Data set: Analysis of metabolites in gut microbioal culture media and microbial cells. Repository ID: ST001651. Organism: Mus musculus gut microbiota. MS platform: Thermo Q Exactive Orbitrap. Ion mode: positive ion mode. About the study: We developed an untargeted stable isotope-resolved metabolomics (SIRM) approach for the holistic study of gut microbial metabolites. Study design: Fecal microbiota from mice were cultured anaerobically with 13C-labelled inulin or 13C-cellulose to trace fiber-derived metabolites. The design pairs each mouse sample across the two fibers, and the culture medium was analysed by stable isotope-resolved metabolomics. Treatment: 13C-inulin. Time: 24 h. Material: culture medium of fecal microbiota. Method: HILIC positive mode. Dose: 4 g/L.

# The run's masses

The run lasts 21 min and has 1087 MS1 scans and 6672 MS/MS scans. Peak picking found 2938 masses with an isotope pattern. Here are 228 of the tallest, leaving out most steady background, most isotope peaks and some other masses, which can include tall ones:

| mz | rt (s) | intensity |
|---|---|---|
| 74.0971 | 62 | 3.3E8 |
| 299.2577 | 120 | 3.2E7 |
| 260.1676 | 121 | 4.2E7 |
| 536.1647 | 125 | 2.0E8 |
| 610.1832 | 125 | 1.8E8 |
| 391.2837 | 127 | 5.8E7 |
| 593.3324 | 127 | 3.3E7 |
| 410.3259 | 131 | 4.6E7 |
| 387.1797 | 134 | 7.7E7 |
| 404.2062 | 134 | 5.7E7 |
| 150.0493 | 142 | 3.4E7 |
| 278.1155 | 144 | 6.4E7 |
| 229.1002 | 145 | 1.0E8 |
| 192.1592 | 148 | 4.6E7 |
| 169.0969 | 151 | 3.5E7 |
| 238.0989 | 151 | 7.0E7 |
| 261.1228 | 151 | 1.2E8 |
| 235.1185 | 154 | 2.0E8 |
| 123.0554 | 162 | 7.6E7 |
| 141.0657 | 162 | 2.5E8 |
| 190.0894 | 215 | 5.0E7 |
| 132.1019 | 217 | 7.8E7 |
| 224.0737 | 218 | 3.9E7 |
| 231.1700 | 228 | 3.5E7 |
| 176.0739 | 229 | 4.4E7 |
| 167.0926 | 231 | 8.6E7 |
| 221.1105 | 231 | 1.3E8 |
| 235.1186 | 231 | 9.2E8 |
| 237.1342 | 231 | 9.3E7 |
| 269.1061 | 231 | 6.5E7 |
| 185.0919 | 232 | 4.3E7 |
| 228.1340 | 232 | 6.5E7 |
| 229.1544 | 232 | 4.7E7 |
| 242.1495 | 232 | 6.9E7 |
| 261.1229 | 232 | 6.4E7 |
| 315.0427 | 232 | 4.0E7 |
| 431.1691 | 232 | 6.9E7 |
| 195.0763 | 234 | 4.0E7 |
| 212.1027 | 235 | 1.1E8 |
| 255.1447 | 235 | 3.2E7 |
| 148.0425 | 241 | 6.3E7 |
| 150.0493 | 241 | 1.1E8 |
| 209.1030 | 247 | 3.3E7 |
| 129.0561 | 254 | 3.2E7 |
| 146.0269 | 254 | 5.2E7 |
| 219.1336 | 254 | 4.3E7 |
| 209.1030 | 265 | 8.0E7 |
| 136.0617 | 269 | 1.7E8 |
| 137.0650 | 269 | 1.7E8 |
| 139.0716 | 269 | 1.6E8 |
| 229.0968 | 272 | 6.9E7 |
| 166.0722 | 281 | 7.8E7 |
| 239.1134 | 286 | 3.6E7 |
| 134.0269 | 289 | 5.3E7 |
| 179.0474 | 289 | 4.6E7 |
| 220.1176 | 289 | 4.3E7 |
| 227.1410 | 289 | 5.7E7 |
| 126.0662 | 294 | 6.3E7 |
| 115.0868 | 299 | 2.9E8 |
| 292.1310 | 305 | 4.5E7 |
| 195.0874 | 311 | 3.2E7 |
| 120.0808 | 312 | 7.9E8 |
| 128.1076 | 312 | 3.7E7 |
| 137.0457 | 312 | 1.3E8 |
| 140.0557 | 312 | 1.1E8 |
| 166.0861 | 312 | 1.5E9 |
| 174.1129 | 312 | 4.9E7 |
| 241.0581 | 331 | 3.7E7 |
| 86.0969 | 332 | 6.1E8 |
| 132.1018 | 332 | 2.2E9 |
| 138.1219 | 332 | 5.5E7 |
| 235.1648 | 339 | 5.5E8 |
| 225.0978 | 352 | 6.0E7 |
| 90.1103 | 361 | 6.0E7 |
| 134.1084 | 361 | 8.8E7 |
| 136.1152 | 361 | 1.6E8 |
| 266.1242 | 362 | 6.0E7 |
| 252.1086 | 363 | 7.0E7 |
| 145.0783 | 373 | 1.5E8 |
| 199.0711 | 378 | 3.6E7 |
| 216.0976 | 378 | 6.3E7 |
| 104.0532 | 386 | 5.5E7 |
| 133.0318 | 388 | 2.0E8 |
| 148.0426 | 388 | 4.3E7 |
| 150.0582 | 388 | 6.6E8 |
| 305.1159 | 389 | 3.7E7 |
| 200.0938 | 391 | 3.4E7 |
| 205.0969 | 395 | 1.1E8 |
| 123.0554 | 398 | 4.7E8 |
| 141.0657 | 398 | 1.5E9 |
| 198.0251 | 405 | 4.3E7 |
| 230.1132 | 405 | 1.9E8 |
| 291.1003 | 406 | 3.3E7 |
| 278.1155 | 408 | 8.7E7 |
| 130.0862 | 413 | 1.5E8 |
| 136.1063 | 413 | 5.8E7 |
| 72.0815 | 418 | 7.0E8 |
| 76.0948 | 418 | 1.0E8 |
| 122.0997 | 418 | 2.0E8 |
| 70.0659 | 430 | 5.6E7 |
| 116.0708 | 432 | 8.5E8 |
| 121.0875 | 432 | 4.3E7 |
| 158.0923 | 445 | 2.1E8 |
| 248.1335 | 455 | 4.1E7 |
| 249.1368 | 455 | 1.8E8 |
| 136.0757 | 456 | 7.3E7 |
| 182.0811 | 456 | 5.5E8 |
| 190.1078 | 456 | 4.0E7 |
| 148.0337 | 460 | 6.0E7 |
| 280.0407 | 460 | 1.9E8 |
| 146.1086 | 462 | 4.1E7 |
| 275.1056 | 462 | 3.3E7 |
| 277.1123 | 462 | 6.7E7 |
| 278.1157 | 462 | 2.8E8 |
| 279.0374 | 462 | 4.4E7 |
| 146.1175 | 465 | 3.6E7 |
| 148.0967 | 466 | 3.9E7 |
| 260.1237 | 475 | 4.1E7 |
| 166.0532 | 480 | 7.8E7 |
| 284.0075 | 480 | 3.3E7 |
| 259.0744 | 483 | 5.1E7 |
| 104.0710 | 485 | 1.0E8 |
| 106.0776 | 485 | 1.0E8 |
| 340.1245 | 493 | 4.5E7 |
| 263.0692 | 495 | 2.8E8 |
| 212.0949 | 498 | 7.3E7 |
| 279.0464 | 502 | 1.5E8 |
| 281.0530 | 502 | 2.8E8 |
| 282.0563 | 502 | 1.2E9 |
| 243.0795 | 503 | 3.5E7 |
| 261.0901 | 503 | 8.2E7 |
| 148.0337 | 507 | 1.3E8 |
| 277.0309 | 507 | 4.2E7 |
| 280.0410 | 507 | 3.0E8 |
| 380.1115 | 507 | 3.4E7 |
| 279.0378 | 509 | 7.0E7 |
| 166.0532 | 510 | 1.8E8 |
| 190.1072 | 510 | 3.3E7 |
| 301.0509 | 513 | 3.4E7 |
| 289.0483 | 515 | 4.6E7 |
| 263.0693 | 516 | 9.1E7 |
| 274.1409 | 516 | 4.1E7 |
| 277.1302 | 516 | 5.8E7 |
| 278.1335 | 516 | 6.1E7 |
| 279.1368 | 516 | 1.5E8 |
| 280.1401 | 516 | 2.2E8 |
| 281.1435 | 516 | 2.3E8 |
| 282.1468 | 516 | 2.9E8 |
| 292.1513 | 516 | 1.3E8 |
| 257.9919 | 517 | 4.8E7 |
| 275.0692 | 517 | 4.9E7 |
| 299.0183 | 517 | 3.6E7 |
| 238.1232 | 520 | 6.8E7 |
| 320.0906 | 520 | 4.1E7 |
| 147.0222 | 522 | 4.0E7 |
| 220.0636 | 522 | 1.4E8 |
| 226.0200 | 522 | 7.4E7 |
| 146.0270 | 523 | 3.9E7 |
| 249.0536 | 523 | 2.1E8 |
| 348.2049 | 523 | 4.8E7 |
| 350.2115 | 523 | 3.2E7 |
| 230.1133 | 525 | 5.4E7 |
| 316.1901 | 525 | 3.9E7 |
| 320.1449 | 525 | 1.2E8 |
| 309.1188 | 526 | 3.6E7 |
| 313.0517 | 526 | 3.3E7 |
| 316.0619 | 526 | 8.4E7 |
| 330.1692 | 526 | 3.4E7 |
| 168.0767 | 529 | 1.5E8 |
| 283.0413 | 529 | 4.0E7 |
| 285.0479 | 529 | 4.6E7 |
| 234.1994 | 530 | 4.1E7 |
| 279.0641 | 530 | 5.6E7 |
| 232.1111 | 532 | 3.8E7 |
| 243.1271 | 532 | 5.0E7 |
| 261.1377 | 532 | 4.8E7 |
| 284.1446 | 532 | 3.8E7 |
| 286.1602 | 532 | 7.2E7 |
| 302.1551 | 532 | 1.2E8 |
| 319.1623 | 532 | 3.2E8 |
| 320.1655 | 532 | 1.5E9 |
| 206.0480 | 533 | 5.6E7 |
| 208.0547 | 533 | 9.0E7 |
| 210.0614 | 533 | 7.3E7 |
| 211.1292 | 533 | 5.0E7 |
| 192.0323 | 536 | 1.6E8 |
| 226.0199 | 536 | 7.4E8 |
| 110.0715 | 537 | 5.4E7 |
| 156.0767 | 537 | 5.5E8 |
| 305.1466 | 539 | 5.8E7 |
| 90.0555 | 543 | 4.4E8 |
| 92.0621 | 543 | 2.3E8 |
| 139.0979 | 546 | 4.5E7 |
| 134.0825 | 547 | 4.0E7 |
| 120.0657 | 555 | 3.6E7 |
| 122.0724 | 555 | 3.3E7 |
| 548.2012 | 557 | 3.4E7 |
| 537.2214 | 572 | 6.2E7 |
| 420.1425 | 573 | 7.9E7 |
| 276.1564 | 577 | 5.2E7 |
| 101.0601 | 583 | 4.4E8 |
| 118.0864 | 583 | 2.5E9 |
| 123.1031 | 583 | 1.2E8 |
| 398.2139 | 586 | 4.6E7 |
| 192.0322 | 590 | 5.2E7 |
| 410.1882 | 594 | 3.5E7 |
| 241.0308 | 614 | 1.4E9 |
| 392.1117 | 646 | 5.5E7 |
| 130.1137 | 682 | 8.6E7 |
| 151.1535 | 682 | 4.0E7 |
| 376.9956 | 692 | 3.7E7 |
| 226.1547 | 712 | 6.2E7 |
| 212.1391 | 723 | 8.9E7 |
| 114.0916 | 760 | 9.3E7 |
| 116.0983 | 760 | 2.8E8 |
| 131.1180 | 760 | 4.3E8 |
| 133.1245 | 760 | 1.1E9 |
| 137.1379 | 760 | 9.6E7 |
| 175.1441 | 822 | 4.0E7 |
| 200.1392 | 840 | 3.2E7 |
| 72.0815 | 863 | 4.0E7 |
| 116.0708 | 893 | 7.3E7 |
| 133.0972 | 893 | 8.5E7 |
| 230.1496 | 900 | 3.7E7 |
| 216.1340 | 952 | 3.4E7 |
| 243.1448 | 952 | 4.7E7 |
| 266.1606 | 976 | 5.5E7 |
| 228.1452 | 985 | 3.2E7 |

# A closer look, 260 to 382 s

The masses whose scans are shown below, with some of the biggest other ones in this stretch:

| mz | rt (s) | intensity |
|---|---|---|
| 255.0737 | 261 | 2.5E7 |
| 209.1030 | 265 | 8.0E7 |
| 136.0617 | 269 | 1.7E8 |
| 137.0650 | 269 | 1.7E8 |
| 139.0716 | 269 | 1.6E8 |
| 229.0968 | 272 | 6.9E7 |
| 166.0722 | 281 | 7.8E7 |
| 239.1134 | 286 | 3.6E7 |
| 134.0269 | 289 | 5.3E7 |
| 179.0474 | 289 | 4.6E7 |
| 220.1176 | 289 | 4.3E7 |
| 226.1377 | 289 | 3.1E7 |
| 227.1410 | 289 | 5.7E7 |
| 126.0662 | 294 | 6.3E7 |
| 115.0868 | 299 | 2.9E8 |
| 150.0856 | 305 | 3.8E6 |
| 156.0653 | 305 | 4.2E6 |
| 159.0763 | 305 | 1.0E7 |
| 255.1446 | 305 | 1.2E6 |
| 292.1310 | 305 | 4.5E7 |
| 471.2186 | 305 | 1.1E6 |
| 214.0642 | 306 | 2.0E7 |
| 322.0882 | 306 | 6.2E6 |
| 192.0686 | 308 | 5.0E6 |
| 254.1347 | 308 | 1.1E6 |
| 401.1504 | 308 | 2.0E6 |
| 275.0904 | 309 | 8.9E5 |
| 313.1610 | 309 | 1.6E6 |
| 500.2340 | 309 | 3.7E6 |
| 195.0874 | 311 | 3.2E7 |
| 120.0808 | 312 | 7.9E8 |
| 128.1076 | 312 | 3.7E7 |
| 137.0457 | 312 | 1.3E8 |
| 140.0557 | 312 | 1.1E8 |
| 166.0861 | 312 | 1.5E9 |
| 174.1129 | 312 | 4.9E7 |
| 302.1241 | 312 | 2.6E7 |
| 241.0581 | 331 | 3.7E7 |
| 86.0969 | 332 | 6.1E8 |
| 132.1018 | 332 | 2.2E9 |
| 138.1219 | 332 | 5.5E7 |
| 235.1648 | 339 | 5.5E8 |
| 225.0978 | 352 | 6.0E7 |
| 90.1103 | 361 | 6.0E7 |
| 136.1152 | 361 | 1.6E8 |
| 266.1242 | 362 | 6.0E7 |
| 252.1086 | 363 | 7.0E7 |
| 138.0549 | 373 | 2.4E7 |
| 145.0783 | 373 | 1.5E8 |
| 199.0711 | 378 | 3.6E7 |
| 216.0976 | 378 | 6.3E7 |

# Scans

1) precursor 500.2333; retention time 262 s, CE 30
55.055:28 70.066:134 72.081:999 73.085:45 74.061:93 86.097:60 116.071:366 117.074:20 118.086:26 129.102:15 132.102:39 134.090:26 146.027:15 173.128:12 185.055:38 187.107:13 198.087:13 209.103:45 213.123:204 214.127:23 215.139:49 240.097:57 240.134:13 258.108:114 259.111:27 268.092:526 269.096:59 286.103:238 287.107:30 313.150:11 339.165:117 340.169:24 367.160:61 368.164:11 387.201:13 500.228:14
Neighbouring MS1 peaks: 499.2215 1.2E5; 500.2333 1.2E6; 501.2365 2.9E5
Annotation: Tentative composition C21H34N5O9+. Estimated probability 0.69.
Fragment ions:
m/z 70.066 C4H8N+
m/z 72.081 C4H10N+
m/z 74.061 C3H8NO+
m/z 86.097 C5H12N+
m/z 116.071 C5H10NO2+
m/z 213.123 C10H17N2O3+
m/z 215.139 C10H19N2O3+
m/z 240.097 C10H14N3O4+
m/z 258.108 C10H16N3O5+
m/z 268.092 C11H14N3O5+
m/z 286.103 C11H16N3O6+
m/z 367.160 C16H23N4O6+

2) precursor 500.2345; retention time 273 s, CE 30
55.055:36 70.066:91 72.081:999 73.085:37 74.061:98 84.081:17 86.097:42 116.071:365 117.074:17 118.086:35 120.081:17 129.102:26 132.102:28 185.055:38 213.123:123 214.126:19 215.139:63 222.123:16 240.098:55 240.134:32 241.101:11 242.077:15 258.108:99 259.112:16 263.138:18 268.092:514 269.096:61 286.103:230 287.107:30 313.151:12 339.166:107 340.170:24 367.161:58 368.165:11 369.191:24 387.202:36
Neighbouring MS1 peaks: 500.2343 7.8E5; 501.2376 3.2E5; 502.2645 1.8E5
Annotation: Tentative composition C21H34N5O9+. Estimated probability 0.69.
Fragment ions:
m/z 70.066 C4H8N+
m/z 72.081 C4H10N+
m/z 74.061 C3H8NO+
m/z 86.097 C5H12N+
m/z 116.071 C5H10NO2+
m/z 213.123 C10H17N2O3+
m/z 215.139 C10H19N2O3+
m/z 240.098 C10H14N3O4+
m/z 258.108 C10H16N3O5+
m/z 268.092 C11H14N3O5+
m/z 286.103 C11H16N3O6+
m/z 367.161 C16H23N4O6+

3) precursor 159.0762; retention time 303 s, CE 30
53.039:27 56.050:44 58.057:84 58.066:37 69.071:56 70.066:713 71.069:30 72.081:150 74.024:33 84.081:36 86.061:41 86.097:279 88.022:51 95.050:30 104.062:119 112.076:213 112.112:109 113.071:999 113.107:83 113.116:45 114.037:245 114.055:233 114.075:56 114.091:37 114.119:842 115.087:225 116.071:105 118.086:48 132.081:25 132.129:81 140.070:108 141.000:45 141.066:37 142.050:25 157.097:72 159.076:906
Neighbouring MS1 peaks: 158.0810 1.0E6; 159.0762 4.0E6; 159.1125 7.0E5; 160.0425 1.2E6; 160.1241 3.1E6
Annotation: Ion formula C6H11N2O3+; adduct and structure open. Estimated probability 0.99. Likely class: Carboxylic acids and derivatives.
Fragment ions:
m/z 56.050 C3H6N+
m/z 69.071 C5H9+
m/z 70.066 C4H8N+
m/z 72.081 C4H10N+
m/z 86.061 C4H8NO+
m/z 113.071 C5H9N2O+
m/z 114.055 C5H8NO2+
m/z 115.087 C5H11N2O+
m/z 116.071 C5H10NO2+
m/z 159.076 C6H11N2O3+ precursor

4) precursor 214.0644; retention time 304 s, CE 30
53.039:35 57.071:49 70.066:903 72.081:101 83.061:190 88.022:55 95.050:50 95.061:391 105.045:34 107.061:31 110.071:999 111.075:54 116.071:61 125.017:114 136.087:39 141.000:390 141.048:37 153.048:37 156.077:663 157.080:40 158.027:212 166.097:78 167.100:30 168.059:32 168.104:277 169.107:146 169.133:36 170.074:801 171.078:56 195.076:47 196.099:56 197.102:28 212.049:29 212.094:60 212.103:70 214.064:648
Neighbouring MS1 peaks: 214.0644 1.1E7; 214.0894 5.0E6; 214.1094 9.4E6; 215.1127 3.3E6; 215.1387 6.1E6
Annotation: C8H12N3O2S+; most likely C8H11N3O2S as [M+H]+. No structure assigned. A better scan would help confirm this. Estimated probability 0.73. The spectrum may be mixed.
Fragment ions:
m/z 57.071 C4H9+
m/z 70.066 C4H8N+
m/z 72.081 C4H10N+
m/z 83.061 C4H7N2+
m/z 88.022 C3H6NS+
m/z 95.050 C6H7O+
m/z 95.061 C5H7N2+
m/z 110.071 C5H8N3+
m/z 116.071 C5H10NO2+
m/z 125.017 C5H5N2S+
m/z 141.000 C6H5O2S+
m/z 156.077 C6H10N3O2+
m/z 158.027 C6H8NO2S+
m/z 166.097 C8H12N3O+
m/z 170.074 C7H12N3S+
m/z 214.064 C8H12N3O2S+ precursor

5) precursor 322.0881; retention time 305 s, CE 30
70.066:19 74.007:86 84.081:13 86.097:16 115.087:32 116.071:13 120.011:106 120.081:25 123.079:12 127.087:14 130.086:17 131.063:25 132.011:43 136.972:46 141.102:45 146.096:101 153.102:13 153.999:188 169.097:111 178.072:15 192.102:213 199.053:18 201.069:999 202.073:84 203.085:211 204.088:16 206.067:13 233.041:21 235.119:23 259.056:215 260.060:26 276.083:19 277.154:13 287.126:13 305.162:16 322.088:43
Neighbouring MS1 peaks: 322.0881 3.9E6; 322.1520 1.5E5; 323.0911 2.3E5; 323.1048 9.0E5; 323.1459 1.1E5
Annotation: Formula candidates: C11H20N3O4S2+ 0.34. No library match.

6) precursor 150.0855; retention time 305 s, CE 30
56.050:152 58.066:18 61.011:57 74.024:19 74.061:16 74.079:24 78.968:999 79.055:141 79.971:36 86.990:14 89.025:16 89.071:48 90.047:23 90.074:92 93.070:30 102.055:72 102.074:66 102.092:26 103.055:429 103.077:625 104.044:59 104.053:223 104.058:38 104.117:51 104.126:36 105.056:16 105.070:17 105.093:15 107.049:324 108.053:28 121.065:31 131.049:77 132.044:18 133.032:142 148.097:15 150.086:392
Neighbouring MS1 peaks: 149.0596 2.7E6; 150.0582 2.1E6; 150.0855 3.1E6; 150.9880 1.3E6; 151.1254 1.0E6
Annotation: No confident formula. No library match. The spectrum may be mixed.

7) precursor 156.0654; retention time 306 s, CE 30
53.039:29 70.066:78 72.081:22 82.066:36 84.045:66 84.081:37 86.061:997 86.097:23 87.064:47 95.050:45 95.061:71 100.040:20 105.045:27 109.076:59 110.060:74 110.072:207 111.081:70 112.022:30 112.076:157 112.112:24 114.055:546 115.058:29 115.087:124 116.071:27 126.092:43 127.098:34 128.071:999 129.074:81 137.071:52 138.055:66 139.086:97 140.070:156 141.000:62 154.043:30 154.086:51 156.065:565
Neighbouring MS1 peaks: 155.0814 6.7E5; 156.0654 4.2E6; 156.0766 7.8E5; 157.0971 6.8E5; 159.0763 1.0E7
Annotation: Ion formula C7H10NO3+; adduct and structure open. Estimated probability 1.00.
Fragment ions:
m/z 70.066 C4H8N+
m/z 84.045 C4H6NO+
m/z 86.061 C4H8NO+
m/z 95.050 C6H7O+
m/z 110.060 C6H8NO+
m/z 112.076 C6H10NO+
m/z 114.055 C5H8NO2+
m/z 128.071 C6H10NO2+
m/z 138.055 C7H8NO2+
m/z 156.065 C7H10NO3+ precursor

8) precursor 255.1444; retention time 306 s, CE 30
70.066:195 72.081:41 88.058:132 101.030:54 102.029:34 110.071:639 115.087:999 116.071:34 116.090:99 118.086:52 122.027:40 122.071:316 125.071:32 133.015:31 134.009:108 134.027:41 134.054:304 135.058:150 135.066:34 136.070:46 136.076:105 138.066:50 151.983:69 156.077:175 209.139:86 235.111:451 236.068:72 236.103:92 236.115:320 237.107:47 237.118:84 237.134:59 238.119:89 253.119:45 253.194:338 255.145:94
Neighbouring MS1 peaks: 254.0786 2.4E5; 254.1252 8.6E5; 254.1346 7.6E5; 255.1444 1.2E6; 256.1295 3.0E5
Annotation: Tentative composition C11H19N4O3+. Estimated probability 0.65.
Fragment ions:
m/z 70.066 C4H8N+
m/z 72.081 C4H10N+
m/z 110.071 C5H8N3+
m/z 115.087 C5H11N2O+
m/z 118.086 C5H12NO2+
m/z 122.071 C6H8N3+
m/z 136.076 C8H10NO+
m/z 138.066 C6H8N3O+
m/z 156.077 C6H10N3O2+
m/z 209.139 C10H17N4O+
m/z 237.134 C11H17N4O2+
m/z 238.119 C11H16N3O3+
m/z 255.145 C11H19N4O3+ precursor

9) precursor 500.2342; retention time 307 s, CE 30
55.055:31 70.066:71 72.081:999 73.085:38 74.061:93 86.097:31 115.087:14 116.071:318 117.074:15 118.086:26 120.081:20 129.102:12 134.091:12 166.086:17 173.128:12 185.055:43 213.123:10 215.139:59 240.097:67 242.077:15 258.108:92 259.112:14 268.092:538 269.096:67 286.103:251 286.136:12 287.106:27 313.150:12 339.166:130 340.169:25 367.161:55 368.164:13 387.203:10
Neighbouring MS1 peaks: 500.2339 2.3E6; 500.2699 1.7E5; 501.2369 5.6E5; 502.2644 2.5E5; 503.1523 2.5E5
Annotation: Tentative composition C21H34N5O9+. Estimated probability 0.69.
Fragment ions:
m/z 70.066 C4H8N+
m/z 72.081 C4H10N+
m/z 74.061 C3H8NO+
m/z 116.071 C5H10NO2+
m/z 185.055 C7H9N2O4+
m/z 215.139 C10H19N2O3+
m/z 240.097 C10H14N3O4+
m/z 258.108 C10H16N3O5+
m/z 268.092 C11H14N3O5+
m/z 286.103 C11H16N3O6+
m/z 367.161 C16H23N4O6+

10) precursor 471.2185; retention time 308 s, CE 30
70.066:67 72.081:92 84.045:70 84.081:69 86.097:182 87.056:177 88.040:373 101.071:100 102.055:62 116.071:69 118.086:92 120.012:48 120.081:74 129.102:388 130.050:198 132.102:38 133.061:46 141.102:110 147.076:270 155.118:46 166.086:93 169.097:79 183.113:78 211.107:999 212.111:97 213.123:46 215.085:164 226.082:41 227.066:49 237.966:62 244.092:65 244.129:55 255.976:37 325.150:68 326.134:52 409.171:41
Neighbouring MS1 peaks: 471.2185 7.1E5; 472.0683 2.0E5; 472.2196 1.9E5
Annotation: Small ions: 147.076 C5H11N2O3+, 130.050 C5H8NO3+, 120.081 C8H10N+, 118.086 C5H12NO2+, 116.071 C5H10NO2+, 102.055 C4H8NO2+, 101.071 C4H9N2O+, 88.040 C3H6NO2+, 87.056 C3H7N2O+, 86.097 C5H12N+, 84.081 C5H10N+, 84.045 C4H6NO+, 72.081 C4H10N+, 70.066 C4H8N+. No confident formula. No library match.

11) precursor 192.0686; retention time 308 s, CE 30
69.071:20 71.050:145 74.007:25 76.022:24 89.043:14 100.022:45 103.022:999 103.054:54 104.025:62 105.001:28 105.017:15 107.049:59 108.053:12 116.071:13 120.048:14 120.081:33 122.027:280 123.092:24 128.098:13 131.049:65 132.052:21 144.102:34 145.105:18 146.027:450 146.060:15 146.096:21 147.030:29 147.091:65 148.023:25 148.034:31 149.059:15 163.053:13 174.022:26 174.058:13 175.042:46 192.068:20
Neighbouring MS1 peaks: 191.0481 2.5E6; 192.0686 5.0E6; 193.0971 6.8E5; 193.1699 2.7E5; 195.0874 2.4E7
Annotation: C7H14NO3S+; most likely C7H13NO3S as [M+H]+. No structure assigned. Estimated probability 0.94. Likely class: Carboxylic acids and derivatives.
Fragment ions:
m/z 71.050 C4H7O+
m/z 100.022 C4H6NS+
m/z 103.022 C4H7OS+
m/z 107.049 C7H7O+
m/z 122.027 C3H8NO2S+
m/z 146.027 C5H8NO2S+
m/z 175.042 C7H11O3S+
m/z 192.068 C7H14NO3S+ precursor
Structure candidates for C7H13NO3S [M+H]+, most likely first:
0.18 CC(=O)CCSCC(N)C(=O)O (in silico)
0.06 2-(4-hydroxybut-2-enylamino)-3-sulfanylpropanoic acid, O=C(O)C(CS)NCC=CCO
0.04 2-amino-3-(4-oxobutan-2-ylsulfanyl)propanoic acid, CC(CC=O)SCC(N)C(=O)O
0.72 none of these

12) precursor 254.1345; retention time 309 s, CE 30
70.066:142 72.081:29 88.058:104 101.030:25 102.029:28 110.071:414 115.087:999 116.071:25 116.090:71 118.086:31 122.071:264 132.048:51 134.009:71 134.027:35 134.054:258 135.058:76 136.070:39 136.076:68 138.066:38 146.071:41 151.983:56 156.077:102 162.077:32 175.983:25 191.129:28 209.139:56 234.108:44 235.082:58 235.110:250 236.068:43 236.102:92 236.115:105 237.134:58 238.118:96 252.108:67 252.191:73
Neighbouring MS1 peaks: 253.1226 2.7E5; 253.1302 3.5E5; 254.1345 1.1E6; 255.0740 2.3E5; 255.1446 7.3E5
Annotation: Small ions: 115.087 C5H11N2O+, 70.066 C4H8N+. Formula candidates: C8H20N3O6+ 0.23. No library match.

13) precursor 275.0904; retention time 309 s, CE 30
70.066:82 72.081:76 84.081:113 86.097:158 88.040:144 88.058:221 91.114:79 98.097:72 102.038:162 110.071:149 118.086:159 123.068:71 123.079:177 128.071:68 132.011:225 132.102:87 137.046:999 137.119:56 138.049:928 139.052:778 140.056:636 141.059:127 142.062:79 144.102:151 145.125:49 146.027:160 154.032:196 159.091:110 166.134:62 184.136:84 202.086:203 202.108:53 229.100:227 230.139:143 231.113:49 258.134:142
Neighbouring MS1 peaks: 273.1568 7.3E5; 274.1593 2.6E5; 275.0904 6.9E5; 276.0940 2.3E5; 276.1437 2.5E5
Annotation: Possibly a dimer of the ion at 138.049. Small ions: 166.134 C9H16N3+, 159.091 C10H11N2+, 118.086 C5H12NO2+, 110.071 C5H8N3+, 98.097 C6H12N+, 88.040 C3H6NO2+, 86.097 C5H12N+, 84.081 C5H10N+, 72.081 C4H10N+, 70.066 C4H8N+. No confident formula. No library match.

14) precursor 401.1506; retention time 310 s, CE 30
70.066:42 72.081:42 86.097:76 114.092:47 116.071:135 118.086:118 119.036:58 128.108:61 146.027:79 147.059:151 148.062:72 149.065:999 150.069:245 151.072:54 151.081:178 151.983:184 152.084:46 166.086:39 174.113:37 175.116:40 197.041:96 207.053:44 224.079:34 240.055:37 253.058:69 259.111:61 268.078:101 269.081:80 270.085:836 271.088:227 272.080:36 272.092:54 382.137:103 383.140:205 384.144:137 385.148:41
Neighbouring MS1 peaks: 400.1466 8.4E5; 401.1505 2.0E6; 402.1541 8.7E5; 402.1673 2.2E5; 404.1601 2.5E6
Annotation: Mass differences fit H2O to 383.140. Small ions: 128.108 C7H14NO+, 118.086 C5H12NO2+, 116.071 C5H10NO2+, 86.097 C5H12N+. No confident formula. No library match.

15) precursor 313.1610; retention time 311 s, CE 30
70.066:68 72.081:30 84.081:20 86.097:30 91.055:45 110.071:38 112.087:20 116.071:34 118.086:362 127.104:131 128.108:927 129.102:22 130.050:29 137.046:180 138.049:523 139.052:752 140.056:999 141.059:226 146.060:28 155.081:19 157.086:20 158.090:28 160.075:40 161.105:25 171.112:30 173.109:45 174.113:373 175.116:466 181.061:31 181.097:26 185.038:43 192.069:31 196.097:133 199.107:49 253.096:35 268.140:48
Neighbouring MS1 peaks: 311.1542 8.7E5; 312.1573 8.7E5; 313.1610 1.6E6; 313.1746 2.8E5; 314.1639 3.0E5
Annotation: Small ions: 174.113 C8H16NO3+, 118.086 C5H12NO2+, 70.066 C4H8N+. No confident formula. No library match.

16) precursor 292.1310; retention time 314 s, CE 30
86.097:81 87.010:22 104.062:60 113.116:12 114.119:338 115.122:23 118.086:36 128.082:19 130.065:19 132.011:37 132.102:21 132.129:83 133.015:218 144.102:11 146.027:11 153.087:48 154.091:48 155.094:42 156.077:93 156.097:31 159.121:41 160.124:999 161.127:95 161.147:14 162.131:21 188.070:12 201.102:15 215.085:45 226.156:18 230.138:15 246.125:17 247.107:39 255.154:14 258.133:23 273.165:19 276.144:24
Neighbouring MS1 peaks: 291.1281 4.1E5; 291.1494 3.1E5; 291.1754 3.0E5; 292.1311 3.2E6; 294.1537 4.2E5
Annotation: Small ions: 156.077 C6H10N3O2+, 86.097 C5H12N+. No confident formula. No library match.

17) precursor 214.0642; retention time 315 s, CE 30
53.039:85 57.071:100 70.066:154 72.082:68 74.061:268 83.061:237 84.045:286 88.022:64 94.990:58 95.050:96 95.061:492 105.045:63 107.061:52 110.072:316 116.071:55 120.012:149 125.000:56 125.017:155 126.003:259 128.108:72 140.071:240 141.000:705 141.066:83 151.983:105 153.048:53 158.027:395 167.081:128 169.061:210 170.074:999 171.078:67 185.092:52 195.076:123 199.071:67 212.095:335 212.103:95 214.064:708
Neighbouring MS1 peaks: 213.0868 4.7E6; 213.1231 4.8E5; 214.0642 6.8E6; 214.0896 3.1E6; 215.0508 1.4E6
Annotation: C8H12N3O2S+; most likely C8H11N3O2S as [M+H]+. No structure assigned. Estimated probability 0.79.
Fragment ions:
m/z 53.039 C4H5+
m/z 57.071 C4H9+
m/z 70.066 C4H8N+
m/z 72.082 C4H10N+
m/z 74.061 C3H8NO+
m/z 83.061 C4H7N2+
m/z 84.045 C4H6NO+
m/z 88.022 C3H6NS+
m/z 95.050 C6H7O+
m/z 95.061 C5H7N2+
m/z 105.045 C6H5N2+
m/z 107.061 C6H7N2+
m/z 110.072 C5H8N3+
m/z 116.071 C5H10NO2+
m/z 120.012 C3H6NO2S+
m/z 125.017 C5H5N2S+
m/z 140.071 C7H10NO2+
m/z 141.000 C6H5O2S+
m/z 141.066 C6H9N2O2+
m/z 153.048 C7H9N2S+
m/z 158.027 C6H8NO2S+
m/z 167.081 C8H11N2O2+
m/z 170.074 C7H12N3S+
m/z 214.064 C8H12N3O2S+ precursor

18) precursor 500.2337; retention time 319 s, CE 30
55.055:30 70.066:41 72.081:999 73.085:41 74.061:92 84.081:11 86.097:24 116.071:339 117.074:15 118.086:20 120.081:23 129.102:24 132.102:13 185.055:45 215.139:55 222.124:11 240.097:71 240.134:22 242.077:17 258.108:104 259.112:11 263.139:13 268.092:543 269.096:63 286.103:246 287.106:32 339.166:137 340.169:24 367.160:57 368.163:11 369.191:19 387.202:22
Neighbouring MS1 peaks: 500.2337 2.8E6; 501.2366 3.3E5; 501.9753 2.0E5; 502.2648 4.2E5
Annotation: Tentative composition C21H34N5O9+. Estimated probability 0.69.
Fragment ions:
m/z 70.066 C4H8N+
m/z 72.081 C4H10N+
m/z 74.061 C3H8NO+
m/z 116.071 C5H10NO2+
m/z 185.055 C7H9N2O4+
m/z 215.139 C10H19N2O3+
m/z 240.097 C10H14N3O4+
m/z 258.108 C10H16N3O5+
m/z 268.092 C11H14N3O5+
m/z 286.103 C11H16N3O6+
m/z 367.160 C16H23N4O6+

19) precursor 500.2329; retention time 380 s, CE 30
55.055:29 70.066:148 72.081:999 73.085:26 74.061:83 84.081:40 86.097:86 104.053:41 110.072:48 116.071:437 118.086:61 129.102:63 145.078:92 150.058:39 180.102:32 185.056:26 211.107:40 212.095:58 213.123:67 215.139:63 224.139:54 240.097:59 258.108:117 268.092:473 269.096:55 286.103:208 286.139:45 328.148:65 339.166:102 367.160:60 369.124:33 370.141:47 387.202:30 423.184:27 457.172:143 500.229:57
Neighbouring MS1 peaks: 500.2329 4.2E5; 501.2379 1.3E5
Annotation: Tentative composition C21H34N5O9+. Estimated probability 0.69.
Fragment ions:
m/z 70.066 C4H8N+
m/z 72.081 C4H10N+
m/z 74.061 C3H8NO+
m/z 84.081 C5H10N+
m/z 86.097 C5H12N+
m/z 110.072 C5H8N3+
m/z 116.071 C5H10NO2+
m/z 118.086 C5H12NO2+
m/z 129.102 C6H13N2O+
m/z 213.123 C10H17N2O3+
m/z 215.139 C10H19N2O3+
m/z 224.139 C11H18N3O2+
m/z 240.097 C10H14N3O4+
m/z 258.108 C10H16N3O5+
m/z 268.092 C11H14N3O5+
m/z 286.103 C11H16N3O6+
m/z 286.139 C12H20N3O5+
m/z 328.148 C9H22N5O8+
m/z 367.160 C16H23N4O6+
m/z 370.141 C19H20N3O5+

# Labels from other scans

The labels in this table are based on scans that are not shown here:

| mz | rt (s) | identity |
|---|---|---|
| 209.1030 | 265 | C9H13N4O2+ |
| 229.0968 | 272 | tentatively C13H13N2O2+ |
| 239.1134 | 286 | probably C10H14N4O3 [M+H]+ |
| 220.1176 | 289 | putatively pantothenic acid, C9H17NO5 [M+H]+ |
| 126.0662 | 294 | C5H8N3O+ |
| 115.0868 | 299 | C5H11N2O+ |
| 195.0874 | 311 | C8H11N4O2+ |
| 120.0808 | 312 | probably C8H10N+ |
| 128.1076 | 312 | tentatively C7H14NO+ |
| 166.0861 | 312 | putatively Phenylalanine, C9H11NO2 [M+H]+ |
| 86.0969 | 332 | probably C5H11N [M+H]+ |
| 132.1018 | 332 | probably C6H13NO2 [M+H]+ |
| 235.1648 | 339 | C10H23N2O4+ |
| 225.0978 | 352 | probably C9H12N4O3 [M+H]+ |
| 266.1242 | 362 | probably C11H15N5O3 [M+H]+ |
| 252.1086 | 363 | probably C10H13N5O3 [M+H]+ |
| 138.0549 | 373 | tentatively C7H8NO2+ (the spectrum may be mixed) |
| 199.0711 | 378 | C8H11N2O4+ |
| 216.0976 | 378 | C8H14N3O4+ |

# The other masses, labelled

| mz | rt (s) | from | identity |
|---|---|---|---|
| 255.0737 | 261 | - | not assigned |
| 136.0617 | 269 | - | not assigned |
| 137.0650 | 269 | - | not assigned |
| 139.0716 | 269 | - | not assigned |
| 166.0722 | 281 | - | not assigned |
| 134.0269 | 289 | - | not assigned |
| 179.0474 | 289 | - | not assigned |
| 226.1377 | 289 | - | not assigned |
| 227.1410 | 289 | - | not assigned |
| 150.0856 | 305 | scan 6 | not assigned |
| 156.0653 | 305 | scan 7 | C7H10NO3+ |
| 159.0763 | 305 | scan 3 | C6H11N2O3+ |
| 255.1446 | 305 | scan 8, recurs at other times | tentatively C11H19N4O3+ (perhaps background, or a peak's tail) |
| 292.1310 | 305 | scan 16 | not assigned |
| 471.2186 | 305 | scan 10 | not assigned |
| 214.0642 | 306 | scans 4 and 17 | probably C8H11N3O2S [M+H]+ (the spectrum may be mixed) |
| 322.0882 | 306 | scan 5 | not assigned |
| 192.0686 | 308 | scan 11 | probably C7H13NO3S [M+H]+ |
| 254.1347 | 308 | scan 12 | not assigned |
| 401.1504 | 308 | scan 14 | not assigned |
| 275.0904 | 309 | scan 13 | not assigned |
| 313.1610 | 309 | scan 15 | not assigned |
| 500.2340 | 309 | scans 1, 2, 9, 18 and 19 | tentatively C21H34N5O9+ |
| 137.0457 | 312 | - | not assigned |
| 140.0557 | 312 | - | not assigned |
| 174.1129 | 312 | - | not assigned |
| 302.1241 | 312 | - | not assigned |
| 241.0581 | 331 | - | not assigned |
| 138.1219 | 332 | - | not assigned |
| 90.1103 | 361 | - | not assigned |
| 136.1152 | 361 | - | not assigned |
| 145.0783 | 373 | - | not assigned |